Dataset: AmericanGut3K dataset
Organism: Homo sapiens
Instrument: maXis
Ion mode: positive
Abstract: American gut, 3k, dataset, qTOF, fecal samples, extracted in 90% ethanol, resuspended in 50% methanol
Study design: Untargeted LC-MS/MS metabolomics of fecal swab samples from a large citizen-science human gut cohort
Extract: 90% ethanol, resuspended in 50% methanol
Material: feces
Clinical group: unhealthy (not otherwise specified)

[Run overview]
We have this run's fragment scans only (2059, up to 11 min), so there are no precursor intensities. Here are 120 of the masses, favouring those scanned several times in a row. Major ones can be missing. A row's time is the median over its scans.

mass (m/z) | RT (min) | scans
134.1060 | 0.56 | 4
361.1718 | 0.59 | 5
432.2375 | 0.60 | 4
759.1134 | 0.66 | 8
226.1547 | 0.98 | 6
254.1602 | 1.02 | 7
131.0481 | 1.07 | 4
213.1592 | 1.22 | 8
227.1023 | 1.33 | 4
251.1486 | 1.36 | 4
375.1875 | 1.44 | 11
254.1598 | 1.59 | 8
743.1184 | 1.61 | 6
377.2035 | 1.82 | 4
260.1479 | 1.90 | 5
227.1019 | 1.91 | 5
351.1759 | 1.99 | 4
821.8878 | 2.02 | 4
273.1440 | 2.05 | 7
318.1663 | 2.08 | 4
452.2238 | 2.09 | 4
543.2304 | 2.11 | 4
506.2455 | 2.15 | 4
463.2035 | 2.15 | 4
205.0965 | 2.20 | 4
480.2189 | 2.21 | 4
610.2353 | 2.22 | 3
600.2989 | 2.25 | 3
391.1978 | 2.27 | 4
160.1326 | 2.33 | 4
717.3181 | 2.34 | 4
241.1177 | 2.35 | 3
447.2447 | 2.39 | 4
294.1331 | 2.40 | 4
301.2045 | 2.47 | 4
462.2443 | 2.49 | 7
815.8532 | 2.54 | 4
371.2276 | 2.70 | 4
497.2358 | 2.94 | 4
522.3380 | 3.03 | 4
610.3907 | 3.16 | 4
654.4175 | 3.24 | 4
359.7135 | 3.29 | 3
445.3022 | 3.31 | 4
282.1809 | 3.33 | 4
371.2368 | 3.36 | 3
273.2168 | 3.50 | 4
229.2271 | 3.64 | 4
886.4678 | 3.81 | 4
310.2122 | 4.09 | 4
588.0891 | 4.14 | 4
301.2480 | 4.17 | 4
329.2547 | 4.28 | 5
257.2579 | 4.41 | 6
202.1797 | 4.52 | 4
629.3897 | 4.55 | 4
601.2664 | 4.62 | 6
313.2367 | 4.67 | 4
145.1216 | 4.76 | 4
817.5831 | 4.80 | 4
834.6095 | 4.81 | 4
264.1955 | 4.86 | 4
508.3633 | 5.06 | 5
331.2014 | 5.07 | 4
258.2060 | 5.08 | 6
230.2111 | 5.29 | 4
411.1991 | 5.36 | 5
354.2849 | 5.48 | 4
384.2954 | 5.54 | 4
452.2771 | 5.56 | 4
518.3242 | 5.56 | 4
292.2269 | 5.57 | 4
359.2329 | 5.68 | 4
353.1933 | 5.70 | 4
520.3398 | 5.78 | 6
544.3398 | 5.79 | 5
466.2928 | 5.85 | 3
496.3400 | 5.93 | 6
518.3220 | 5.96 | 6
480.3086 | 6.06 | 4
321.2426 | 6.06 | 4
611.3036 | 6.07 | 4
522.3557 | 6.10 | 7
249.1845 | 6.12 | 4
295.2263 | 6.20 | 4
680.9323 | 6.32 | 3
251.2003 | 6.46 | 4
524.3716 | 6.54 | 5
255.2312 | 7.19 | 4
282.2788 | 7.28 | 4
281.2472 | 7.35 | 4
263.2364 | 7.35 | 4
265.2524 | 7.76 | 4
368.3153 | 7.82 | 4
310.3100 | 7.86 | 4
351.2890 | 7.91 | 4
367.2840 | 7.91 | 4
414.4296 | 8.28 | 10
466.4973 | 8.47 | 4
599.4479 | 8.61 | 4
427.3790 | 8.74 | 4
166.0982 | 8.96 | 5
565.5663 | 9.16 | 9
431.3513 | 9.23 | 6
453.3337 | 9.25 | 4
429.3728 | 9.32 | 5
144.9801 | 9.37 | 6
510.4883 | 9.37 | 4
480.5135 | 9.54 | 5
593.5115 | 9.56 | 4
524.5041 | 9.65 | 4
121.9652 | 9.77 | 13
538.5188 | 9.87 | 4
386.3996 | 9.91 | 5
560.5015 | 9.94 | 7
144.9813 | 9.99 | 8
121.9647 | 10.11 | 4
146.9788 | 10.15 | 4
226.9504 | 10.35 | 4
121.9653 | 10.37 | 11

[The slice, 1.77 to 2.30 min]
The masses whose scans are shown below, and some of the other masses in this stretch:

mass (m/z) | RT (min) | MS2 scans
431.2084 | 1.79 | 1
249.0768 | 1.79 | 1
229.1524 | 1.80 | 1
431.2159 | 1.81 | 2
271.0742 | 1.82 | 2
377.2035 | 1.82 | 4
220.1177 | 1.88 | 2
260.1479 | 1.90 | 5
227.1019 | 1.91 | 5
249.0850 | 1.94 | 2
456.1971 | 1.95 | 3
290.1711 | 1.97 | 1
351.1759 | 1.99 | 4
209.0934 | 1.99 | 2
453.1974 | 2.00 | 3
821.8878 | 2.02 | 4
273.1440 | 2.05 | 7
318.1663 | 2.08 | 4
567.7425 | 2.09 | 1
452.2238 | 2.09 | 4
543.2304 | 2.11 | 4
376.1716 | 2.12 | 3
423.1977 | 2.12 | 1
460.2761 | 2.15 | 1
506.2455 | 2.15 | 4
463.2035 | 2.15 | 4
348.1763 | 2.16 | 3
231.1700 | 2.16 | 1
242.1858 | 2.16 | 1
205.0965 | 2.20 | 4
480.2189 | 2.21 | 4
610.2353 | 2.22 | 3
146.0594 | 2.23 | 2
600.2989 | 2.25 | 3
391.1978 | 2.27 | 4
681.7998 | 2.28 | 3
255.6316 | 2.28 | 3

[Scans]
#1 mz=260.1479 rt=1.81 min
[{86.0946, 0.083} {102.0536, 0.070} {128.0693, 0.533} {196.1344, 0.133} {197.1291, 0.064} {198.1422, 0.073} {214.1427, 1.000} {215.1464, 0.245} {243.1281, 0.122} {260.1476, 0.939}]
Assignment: Likely formula C12H21NO5 ([M+H]+, ion C12H22NO5+). A better scan would help confirm this.
Assigned peaks: 260.1476 = C12H22NO5+ precursor | 214.1427 = C11H20NO3+ (CH2O2 lost) | 128.0693 = C6H10NO2+ | 102.0536 = C4H8NO2+

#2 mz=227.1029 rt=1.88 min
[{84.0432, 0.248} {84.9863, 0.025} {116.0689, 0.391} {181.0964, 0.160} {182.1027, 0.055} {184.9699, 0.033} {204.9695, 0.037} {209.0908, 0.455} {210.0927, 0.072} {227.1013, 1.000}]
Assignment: [M+H]+ of C10H14N2O4; a weak lead is Cyclo(Pro-Glu), O=C(O)CCC1NC(=O)C2CCCN2C1=O or something close to it. Class: Carboxylic acids and derivatives. A better scan would help confirm this.
Assigned peaks: 227.1013 = C10H15N2O4+ precursor | 209.0908 = C10H13N2O3+ (H2O lost) | 181.0964 = C9H13N2O2+ (CH2O2 lost) | 84.0432 = C4H6NO+

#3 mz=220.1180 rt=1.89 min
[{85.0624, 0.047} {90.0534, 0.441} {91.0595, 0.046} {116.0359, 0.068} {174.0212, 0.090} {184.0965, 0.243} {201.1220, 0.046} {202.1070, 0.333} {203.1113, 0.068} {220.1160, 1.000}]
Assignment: [M+H]+ of C9H17NO5, probably pantothenic acid, CC(C)(CO)C(O)C(=O)NCCC(=O)O. Class: Organooxygen compounds. A better scan would help confirm this.
Assigned peaks: 220.1160 = C9H18NO5+ precursor | 202.1070 = C9H16NO4+ (H2O lost) | 184.0965 = C9H14NO3+ (2 H2O lost) | 90.0534 = C3H8NO2+
Ranked candidates for C9H17NO5 [M+H]+: pantothenic acid, CC(C)(CO)C(O)C(=O)NCCC(=O)O: 0.86 | other: 0.14

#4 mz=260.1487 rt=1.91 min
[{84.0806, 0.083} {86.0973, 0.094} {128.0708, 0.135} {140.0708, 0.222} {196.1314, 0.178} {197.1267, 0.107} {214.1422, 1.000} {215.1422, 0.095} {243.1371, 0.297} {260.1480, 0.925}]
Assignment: Likely formula C12H21NO5 ([M+H]+, ion C12H22NO5+). A better scan would help confirm this.
Assigned peaks: 214.1422 = C11H20NO3+ (CH2O2 lost) | 196.1314 = C11H18NO2+ (CH2O2 + H2O lost) | 128.0708 = C6H10NO2+ | 84.0806 = C5H10N+

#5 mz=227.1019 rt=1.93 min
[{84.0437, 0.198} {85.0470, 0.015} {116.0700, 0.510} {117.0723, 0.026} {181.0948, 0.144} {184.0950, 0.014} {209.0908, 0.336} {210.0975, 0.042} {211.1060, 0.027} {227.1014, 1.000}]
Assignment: Formula C10H14N2O4, ion [M+H]+. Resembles PyroGlu-Pro (O=C1CCC(C(=O)N2CCCC2C(=O)O)N1) but not peak for peak; possibly an isomer. Belongs to Organic acids and derivatives > Carboxylic acids and derivatives.
Assigned peaks: 227.1014 = C10H15N2O4+ precursor | 209.0908 = C10H13N2O3+ (H2O lost) | 116.0700 = C5H10NO2+ | 84.0437 = C4H6NO+

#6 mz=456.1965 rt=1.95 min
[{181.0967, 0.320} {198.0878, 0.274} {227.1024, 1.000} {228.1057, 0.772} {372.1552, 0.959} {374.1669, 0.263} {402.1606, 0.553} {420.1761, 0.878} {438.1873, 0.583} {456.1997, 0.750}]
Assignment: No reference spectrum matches. Formula: undetermined.

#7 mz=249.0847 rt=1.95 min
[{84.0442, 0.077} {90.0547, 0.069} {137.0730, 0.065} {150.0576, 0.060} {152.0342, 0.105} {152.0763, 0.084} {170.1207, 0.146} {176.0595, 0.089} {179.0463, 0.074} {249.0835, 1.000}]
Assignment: The ion is C10H14N2NaO4+. Another ion of the same compound would help confirm this.

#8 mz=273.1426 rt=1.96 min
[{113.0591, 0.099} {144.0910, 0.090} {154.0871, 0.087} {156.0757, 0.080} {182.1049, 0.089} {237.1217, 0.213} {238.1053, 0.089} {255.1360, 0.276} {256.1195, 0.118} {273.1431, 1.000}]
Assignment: Best ion formula, uncertain: C12H21N2O5+. A better scan would help confirm this.

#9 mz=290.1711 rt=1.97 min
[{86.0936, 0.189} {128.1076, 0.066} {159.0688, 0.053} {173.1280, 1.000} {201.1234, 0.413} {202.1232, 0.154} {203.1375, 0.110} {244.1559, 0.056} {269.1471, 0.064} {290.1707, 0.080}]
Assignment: Likely formula C12H23N3O5 ([M+H]+, ion C12H24N3O5+).
Assigned peaks: 290.1707 = C12H24N3O5+ precursor | 203.1375 = C9H19N2O3+ (C3H5NO2 lost) | 173.1280 = C8H17N2O2+
Ranked candidates for C12H23N3O5 [M+H]+: Thr-Val-Ala, CC(NC(=O)C(NC(=O)C(N)C(C)O)C(C)C)C(=O)O: 0.13 | Ser-Leu-Ala, CC(C)CC(NC(=O)C(N)CO)C(=O)NC(C)C(=O)O: 0.12 | COC(=O)CNC(=O)C(CC(C)C)NC(=O)C(N)CO (in silico): 0.05 | other: 0.70

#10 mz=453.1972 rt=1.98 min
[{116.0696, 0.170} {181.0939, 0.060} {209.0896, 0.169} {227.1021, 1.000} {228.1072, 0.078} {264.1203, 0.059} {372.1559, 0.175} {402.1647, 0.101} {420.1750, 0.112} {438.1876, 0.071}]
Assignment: Best ion formula, uncertain: C20H29N4O8+.
Assigned peaks: 227.1021 = C10H15N2O4+ | 116.0696 = C5H10NO2+

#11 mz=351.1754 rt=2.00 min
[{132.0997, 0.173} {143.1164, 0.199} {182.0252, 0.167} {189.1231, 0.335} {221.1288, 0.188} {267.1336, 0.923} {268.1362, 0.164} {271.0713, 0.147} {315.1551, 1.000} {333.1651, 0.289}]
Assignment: Best ion formula, uncertain: C14H27N2O8+. A better scan would help confirm this.

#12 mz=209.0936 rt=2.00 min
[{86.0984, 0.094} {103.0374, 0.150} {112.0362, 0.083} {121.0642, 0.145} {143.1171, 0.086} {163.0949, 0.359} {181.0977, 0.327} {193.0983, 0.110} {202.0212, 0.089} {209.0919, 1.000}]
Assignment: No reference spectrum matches. Formula: undetermined. Neutral losses: CO to 181.0977. Fragments with one fitting formula: 143.1171 C7H15N2O+, 121.0642 C8H9O+.

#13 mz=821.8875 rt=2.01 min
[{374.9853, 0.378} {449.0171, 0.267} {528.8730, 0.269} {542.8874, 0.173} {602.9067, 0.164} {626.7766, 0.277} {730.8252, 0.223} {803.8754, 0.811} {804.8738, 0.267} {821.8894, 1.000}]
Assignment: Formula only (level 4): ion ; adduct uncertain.

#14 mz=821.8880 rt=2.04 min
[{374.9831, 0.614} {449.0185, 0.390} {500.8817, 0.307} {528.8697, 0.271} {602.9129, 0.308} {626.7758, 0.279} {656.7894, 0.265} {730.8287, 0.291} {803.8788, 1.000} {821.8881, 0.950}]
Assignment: Level 3: C19H26I3N3O9 | [M+H]+ | Iohexol or isomer | N(CC(O)CO)C(=O)c1c(I)c(C(=O)NCC(O)CO)c(I)c(N(CC(O)CO)C(C)=O)c1I. Class: Benzene and substituted derivatives.

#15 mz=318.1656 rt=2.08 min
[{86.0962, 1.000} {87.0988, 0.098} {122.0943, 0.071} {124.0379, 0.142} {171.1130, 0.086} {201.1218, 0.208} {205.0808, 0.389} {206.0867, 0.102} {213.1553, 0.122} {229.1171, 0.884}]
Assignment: Likely formula C13H23N3O6 ([M+H]+, ion C13H24N3O6+).
Assigned peaks: 229.1171 = C10H17N2O4+ (C3H7NO2 lost) | 205.0808 = C7H13N2O5+ | 201.1218 = C9H17N2O3+ | 124.0379 = C6H6NO2+ | 86.0962 = C5H12N+
Ranked candidates for C13H23N3O6 [M+H]+: Leu-Asp-Ala, CC(C)CC(N)C(=O)NC(CC(=O)O)C(=O)NC(C)C(=O)O: 0.22 | Ile-Asp-Ala, CCC(C)C(N)C(=O)NC(CC(=O)O)C(=O)NC(C)C(=O)O: 0.08 | Leu-Ala-Asp, CC(C)CC(N)C(=O)NC(C)C(=O)NC(CC(=O)O)C(=O)O: 0.08 | Ile-Ala-Asp, CCC(C)C(N)C(=O)NC(C)C(=O)NC(CC(=O)O)C(=O)O: 0.06 | other: 0.56

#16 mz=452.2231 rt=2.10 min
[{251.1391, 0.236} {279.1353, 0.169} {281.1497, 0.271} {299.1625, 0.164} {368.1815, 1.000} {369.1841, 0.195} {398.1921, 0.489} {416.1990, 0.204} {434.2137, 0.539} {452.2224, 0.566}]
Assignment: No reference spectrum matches. Formula: undetermined. Neutral losses: 2 H2O to 416.1990.

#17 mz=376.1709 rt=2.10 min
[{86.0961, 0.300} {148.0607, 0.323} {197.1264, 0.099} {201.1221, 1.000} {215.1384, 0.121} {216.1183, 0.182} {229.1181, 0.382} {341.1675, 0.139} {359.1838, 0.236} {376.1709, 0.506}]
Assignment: Likely formula C15H25N3O8 ([M+H]+, ion C15H26N3O8+).
Assigned peaks: 376.1709 = C15H26N3O8+ precursor | 215.1384 = C10H19N2O3+ | 201.1221 = C9H17N2O3+ | 197.1264 = C10H17N2O2+ | 86.0961 = C5H12N+
Ranked candidates for C15H25N3O8 [M+H]+: Asp-Ile-Glu, CCC(C)C(NC(=O)C(N)CC(=O)O)C(=O)NC(CCC(=O)O)C(=O)O: 0.15 | Asp-Leu-Glu, CC(C)CC(NC(=O)C(N)CC(=O)O)C(=O)NC(CCC(=O)O)C(=O)O: 0.14 | other: 0.71

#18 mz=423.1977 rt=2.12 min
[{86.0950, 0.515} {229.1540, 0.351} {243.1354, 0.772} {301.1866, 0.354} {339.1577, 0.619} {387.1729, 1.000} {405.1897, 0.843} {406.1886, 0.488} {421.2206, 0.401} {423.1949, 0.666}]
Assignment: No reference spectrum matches. Formula: undetermined.

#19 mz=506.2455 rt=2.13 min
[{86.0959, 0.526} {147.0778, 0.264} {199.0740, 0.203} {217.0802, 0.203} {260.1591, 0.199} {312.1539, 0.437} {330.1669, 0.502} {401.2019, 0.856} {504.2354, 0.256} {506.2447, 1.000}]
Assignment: Likely formula C20H35N5O10 ([M+H]+, ion C20H36N5O10+).
Assigned peaks: 506.2447 = C20H36N5O10+ precursor | 312.1539 = C14H22N3O5+ | 260.1591 = C11H22N3O4+ | 217.0802 = C8H13N2O5+ | 199.0740 = C13H11O2+ | 147.0778 = C8H9N3+• | 86.0959 = C5H12N+

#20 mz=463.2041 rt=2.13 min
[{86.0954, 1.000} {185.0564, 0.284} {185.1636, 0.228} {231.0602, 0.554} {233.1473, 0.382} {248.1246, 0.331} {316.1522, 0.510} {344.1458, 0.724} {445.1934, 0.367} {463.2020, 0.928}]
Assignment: Likely formula C18H30N4O10 ([M+H]+, ion C18H31N4O10+). Class: Polypeptides.
Assigned peaks: 463.2020 = C18H31N4O10+ precursor | 316.1522 = C16H20N4O3+• | 233.1473 = C10H21N2O4+ | 231.0602 = C8H11N2O6+ | 185.1636 = C10H21N2O+ | 185.0564 = C10H7N3O+• | 86.0954 = C5H12N+

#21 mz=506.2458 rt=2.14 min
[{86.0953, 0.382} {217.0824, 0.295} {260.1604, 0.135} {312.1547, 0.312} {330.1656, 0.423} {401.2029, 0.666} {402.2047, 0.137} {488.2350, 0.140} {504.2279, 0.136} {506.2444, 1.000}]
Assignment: Likely formula C20H35N5O10 ([M+H]+, ion C20H36N5O10+).
Assigned peaks: 506.2444 = C20H36N5O10+ precursor | 217.0824 = C11H11N3O2+• | 86.0953 = C5H12N+

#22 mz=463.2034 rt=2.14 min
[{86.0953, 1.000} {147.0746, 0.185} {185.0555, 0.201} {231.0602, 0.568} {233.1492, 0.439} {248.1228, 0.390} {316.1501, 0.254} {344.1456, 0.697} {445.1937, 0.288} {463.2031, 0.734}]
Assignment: Likely formula C18H30N4O10 ([M+H]+, ion C18H31N4O10+). Class: Polypeptides.
Assigned peaks: 463.2031 = C18H31N4O10+ precursor | 248.1228 = C9H18N3O5+ | 233.1492 = C10H21N2O4+ | 231.0602 = C8H11N2O6+ | 185.0555 = C7H9N2O4+ | 147.0746 = C5H11N2O3+ | 86.0953 = C5H12N+

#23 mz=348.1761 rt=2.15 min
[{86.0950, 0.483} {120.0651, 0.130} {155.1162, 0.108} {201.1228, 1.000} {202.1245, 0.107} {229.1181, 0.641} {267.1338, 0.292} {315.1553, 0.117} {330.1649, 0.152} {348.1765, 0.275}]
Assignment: Best ion formula, uncertain: C14H26N3O7+. A better scan would help confirm this.
Assigned peaks: 348.1765 = C14H26N3O7+ precursor | 330.1649 = C14H24N3O6+ (H2O lost) | 201.1228 = C9H17N2O3+ | 155.1162 = C8H15N2O+ | 120.0651 = C4H10NO3+ | 86.0950 = C5H12N+
Ranked candidates for C14H25N3O7 [M+H]+: Ile-Asp-Thr, CCC(C)C(N)C(=O)NC(CC(=O)O)C(=O)NC(C(=O)O)C(C)O: 0.10 | Asp-Leu-Thr, CC(C)CC(NC(=O)C(N)CC(=O)O)C(=O)NC(C(=O)O)C(C)O: 0.05 | Leu-Asp-Thr, CC(C)CC(N)C(=O)NC(CC(=O)O)C(=O)NC(C(=O)O)C(C)O: 0.04 | Asp-Ile-Thr, CCC(C)C(NC(=O)C(N)CC(=O)O)C(=O)NC(C(=O)O)C(C)O: 0.04 | other: 0.77

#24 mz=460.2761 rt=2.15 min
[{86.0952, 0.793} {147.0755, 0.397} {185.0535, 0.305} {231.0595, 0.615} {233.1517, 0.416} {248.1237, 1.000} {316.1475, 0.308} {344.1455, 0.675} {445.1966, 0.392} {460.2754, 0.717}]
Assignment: Best ion formula, uncertain: C20H38N5O7+.
Assigned peaks: 460.2754 = C20H38N5O7+ precursor | 316.1475 = C13H22N3O6+ | 233.1517 = C15H21O2+ | 231.0595 = C8H11N2O6+ | 185.0535 = C5H7N5O3+• | 147.0755 = C5H11N2O3+ | 86.0952 = C5H12N+

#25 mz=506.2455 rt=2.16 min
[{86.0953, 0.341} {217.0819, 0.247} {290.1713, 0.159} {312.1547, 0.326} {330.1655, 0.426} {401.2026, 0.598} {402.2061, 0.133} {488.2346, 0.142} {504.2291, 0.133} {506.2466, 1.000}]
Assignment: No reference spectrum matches. Formula: undetermined. Fragments with one fitting formula: 86.0953 C5H12N+.

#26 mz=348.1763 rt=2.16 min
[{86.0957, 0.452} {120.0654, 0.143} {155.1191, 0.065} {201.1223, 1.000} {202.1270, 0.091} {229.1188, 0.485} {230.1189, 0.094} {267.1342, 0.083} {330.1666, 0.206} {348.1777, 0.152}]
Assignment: Likely formula C14H25N3O7 ([M+H]+, ion C14H26N3O7+).
Assigned peaks: 348.1777 = C14H26N3O7+ precursor | 229.1188 = C13H15N3O+• | 201.1223 = C9H17N2O3+ | 120.0654 = C4H10NO3+ | 86.0957 = C5H12N+
Ranked candidates for C14H25N3O7 [M+H]+: Asp-Leu-Thr, CC(C)CC(NC(=O)C(N)CC(=O)O)C(=O)NC(C(=O)O)C(C)O: 0.19 | Asp-Ile-Thr, CCC(C)C(NC(=O)C(N)CC(=O)O)C(=O)NC(C(=O)O)C(C)O: 0.13 | other: 0.68

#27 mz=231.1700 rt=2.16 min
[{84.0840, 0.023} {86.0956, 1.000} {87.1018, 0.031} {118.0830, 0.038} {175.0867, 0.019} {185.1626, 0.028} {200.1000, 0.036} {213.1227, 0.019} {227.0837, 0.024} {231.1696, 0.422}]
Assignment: Likely formula C11H22N2O3 ([M+H]+, ion C11H23N2O3+). Class: Carboxylic acids and derivatives. A better scan would help confirm this.
Assigned peaks: 231.1696 = C11H23N2O3+ precursor | 86.0956 = C5H12N+

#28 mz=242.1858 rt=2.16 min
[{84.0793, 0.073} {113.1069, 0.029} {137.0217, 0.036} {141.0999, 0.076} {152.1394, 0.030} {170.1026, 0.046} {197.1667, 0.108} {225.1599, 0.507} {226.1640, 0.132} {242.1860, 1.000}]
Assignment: The ion is C12H24N3O2+. A better scan would help confirm this.

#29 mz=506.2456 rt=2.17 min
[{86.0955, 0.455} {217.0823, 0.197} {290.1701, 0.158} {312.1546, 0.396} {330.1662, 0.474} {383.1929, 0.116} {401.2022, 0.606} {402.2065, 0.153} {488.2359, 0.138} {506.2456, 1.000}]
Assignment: Likely formula C20H35N5O10 ([M+H]+, ion C20H36N5O10+).
Assigned peaks: 506.2456 = C20H36N5O10+ precursor | 290.1701 = C12H24N3O5+ | 217.0823 = C11H11N3O2+• | 86.0955 = C5H12N+

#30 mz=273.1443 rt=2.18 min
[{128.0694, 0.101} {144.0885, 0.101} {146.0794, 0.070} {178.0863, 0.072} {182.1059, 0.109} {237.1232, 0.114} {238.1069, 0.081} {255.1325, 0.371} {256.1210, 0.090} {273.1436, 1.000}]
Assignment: The ion is C12H21N2O5+.
Assigned peaks: 273.1436 = C12H21N2O5+ precursor | 255.1325 = C12H19N2O4+ (H2O lost) | 238.1069 = C12H16NO4+ (H2O + NH3 lost) | 146.0794 = C6H12NO3+ | 128.0694 = C6H10NO2+

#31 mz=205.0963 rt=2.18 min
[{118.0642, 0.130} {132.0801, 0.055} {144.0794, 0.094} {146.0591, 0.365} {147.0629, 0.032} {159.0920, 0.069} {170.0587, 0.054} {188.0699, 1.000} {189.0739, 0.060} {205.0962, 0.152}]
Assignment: Level 2: Tryptophan | C11H12N2O2 | [M+H]+ | NC(Cc1c[nH]c2ccccc12)C(=O)O The isomer O=C(O)CNCc1c[nH]c2ccccc12 fits about as well. (Indoles and derivatives).
Assigned peaks: 205.0962 = C11H13N2O2+ precursor | 188.0699 = C11H10NO2+ (NH3 lost) | 170.0587 = C11H8NO+ (H2O + NH3 lost) | 146.0591 = C9H8NO+ (C2H5NO lost) | 144.0794 = C10H10N+ (CH3NO2 lost) | 132.0801 = C9H10N+ (C2H3NO2 lost) | 118.0642 = C8H8N+ (C3H5NO2 lost)

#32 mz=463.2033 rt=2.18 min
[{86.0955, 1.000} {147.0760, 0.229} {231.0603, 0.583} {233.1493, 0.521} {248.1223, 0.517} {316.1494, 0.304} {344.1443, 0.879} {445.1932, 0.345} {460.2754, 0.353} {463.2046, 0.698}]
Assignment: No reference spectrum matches. Formula: undetermined. Fragments with one fitting formula: 147.0760 C5H11N2O3+, 86.0955 C5H12N+.

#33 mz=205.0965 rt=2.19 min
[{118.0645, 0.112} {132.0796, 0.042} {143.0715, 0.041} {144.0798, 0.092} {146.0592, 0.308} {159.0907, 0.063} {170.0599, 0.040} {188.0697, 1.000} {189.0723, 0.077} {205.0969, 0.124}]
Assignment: Tryptophan, C11H12N2O2, [M+H]+, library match (level 2). SMILES c1(CC(N)C(=O)O)c[nH]c2ccccc12 Ambiguous: O=C(O)CNCc1c[nH]c2ccccc12 fits too. (Indoles and derivatives).
Assigned peaks: 205.0969 = C11H13N2O2+ precursor | 188.0697 = C11H10NO2+ (NH3 lost) | 170.0599 = C11H8NO+ (H2O + NH3 lost) | 159.0907 = C10H11N2+ (CH2O2 lost) | 146.0592 = C9H8NO+ (C2H5NO lost) | 144.0798 = C10H10N+ (CH3NO2 lost) | 132.0796 = C9H10N+ (C2H3NO2 lost) | 118.0645 = C8H8N+ (C3H5NO2 lost)

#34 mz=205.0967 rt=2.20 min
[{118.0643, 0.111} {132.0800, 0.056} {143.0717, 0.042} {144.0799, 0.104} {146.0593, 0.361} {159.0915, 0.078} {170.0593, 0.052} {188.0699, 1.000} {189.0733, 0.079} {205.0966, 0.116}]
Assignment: Neutral formula C11H12N2O2 ([M+H]+); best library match Tryptophan, SMILES NC(Cc1c[nH]c2ccccc12)C(=O)O. The spectrum does not separate it from O=C(O)CNCc1c[nH]c2ccccc12.
Assigned peaks: 205.0966 = C11H13N2O2+ precursor | 188.0699 = C11H10NO2+ (NH3 lost) | 170.0593 = C11H8NO+ (H2O + NH3 lost) | 159.0915 = C10H11N2+ (CH2O2 lost) | 146.0593 = C9H8NO+ (C2H5NO lost) | 144.0799 = C10H10N+ (CH3NO2 lost) | 132.0800 = C9H10N+ (C2H3NO2 lost) | 118.0643 = C8H8N+ (C3H5NO2 lost)

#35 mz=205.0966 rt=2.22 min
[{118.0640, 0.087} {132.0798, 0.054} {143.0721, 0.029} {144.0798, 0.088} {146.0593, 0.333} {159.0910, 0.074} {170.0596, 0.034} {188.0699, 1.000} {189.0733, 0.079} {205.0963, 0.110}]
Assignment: Level 2: Tryptophan | C11H12N2O2 | [M+H]+ | c1[nH]c2ccccc2c1CC(N)C(=O)O The isomer O=C(O)CNCc1c[nH]c2ccccc12 fits about as well. Belongs to Organoheterocyclic compounds > Indoles and derivatives.
Assigned peaks: 205.0963 = C11H13N2O2+ precursor | 188.0699 = C11H10NO2+ (NH3 lost) | 170.0596 = C11H8NO+ (H2O + NH3 lost) | 159.0910 = C10H11N2+ (CH2O2 lost) | 146.0593 = C9H8NO+ (C2H5NO lost) | 144.0798 = C10H10N+ (CH3NO2 lost) | 132.0798 = C9H10N+ (C2H3NO2 lost) | 118.0640 = C8H8N+ (C3H5NO2 lost)

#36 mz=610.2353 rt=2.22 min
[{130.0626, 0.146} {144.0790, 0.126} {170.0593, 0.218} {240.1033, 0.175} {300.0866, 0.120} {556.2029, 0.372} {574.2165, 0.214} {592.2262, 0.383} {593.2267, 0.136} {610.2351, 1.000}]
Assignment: Formula only (level 4): C30H30F3N7O4, [M+H]+.
Assigned peaks: 610.2351 = C30H31F3N7O4+ precursor | 592.2262 = C30H29F3N7O3+ (H2O lost) | 574.2165 = C30H27F3N7O2+ (2 H2O lost) | 556.2029 = C30H25F3N7O+ (3 H2O lost) | 144.0790 = C10H10N+

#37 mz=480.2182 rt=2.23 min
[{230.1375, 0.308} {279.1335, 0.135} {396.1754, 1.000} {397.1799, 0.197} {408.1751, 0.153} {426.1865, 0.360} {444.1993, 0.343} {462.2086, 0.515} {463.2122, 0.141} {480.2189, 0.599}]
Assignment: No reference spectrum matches. Formula: undetermined.

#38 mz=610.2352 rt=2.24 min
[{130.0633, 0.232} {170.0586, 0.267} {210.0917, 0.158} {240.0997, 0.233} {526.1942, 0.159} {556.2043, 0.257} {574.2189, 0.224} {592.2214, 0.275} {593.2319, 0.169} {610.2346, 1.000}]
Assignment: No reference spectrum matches. Formula: undetermined. Neutral losses: H2O to 592.2214.

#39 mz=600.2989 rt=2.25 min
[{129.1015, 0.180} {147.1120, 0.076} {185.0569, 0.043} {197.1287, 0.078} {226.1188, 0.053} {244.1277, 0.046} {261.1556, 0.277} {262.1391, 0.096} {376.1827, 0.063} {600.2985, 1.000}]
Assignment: Likely formula C25H41N7O10 ([M+H]+, ion C25H42N7O10+). Class: Peptidomimetics.
Assigned peaks: 600.2985 = C25H42N7O10+ precursor | 244.1277 = C10H18N3O4+ | 226.1188 = C12H18O4+• | 185.0569 = C10H7N3O+• | 147.1120 = C6H15N2O2+ | 129.1015 = C6H13N2O+
Ranked candidates for C25H41N7O10 [M+H]+: CCC(C)C(NC(=O)C1CCC(=O)N1)C(=O)NC(CC(=O)O)C(=O)NC(CC(N)=O)C(=O)NC(CCCCN)C(=O)O (in silico): 0.15 | other: 0.85

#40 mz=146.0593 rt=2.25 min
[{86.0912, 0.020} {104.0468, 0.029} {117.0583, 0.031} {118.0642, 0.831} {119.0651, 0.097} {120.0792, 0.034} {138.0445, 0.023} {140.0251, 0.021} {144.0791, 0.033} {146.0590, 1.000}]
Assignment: The ion is C9H8NO+. A better scan would help confirm this.
Assigned peaks: 146.0590 = C9H8NO+ precursor | 118.0642 = C8H8N+ (CO lost)

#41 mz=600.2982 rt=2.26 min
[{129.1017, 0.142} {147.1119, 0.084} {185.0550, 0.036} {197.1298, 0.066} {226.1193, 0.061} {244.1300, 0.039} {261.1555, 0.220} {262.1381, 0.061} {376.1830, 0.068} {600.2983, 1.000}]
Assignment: Likely formula C25H41N7O10 ([M+H]+, ion C25H42N7O10+).
Assigned peaks: 600.2983 = C25H42N7O10+ precursor | 262.1381 = C10H20N3O5+ | 147.1119 = C6H15N2O2+ | 129.1017 = C6H13N2O+
Ranked candidates for C25H41N7O10 [M+H]+: CCC(C)C(NC(=O)C1CCC(=O)N1)C(=O)NC(CC(=O)O)C(=O)NC(CC(N)=O)C(=O)NC(CCCCN)C(=O)O (in silico): 0.15 | other: 0.85

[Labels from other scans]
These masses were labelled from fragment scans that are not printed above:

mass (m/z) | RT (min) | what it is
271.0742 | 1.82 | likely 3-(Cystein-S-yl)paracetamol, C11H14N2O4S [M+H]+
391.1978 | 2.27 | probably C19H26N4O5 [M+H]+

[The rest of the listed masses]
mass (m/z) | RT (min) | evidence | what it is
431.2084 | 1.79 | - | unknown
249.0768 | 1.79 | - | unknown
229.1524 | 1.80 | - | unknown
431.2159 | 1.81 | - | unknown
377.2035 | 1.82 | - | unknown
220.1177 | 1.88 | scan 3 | likely pantothenic acid, C9H17NO5 [M+H]+
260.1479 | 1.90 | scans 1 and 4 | probably C12H21NO5 [M+H]+
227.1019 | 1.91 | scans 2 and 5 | tentatively Cyclo(Pro-Glu) or an isomer, C10H14N2O4 [M+H]+
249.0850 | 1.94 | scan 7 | probably C10H14N2NaO4+
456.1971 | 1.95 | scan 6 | unknown
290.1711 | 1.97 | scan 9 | probably C12H23N3O5 [M+H]+
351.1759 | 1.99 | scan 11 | tentatively C14H27N2O8+
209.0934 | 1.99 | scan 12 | unknown
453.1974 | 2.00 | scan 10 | tentatively C20H29N4O8+
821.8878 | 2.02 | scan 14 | tentatively Iohexol or an isomer, C19H26I3N3O9 [M+H]+
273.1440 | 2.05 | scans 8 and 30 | tentatively C12H21N2O5+
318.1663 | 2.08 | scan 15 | probably C13H23N3O6 [M+H]+
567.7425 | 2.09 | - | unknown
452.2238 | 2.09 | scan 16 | unknown
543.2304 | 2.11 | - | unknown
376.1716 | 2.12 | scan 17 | probably C15H25N3O8 [M+H]+
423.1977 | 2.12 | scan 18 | unknown
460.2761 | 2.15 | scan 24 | tentatively C20H38N5O7+
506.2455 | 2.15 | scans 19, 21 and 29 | probably C20H35N5O10 [M+H]+
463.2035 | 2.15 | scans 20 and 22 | probably C18H30N4O10 [M+H]+
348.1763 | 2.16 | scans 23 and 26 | probably C14H25N3O7 [M+H]+
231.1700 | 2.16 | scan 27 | probably C11H22N2O3 [M+H]+
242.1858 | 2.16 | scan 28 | probably C12H24N3O2+
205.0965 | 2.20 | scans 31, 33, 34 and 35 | putatively Tryptophan or an isomer, C11H12N2O2 [M+H]+
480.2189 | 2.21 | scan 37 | unknown
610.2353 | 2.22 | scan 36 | probably C30H30F3N7O4 [M+H]+
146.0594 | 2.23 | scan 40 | probably C9H8NO+
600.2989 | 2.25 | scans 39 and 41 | probably C25H41N7O10 [M+H]+
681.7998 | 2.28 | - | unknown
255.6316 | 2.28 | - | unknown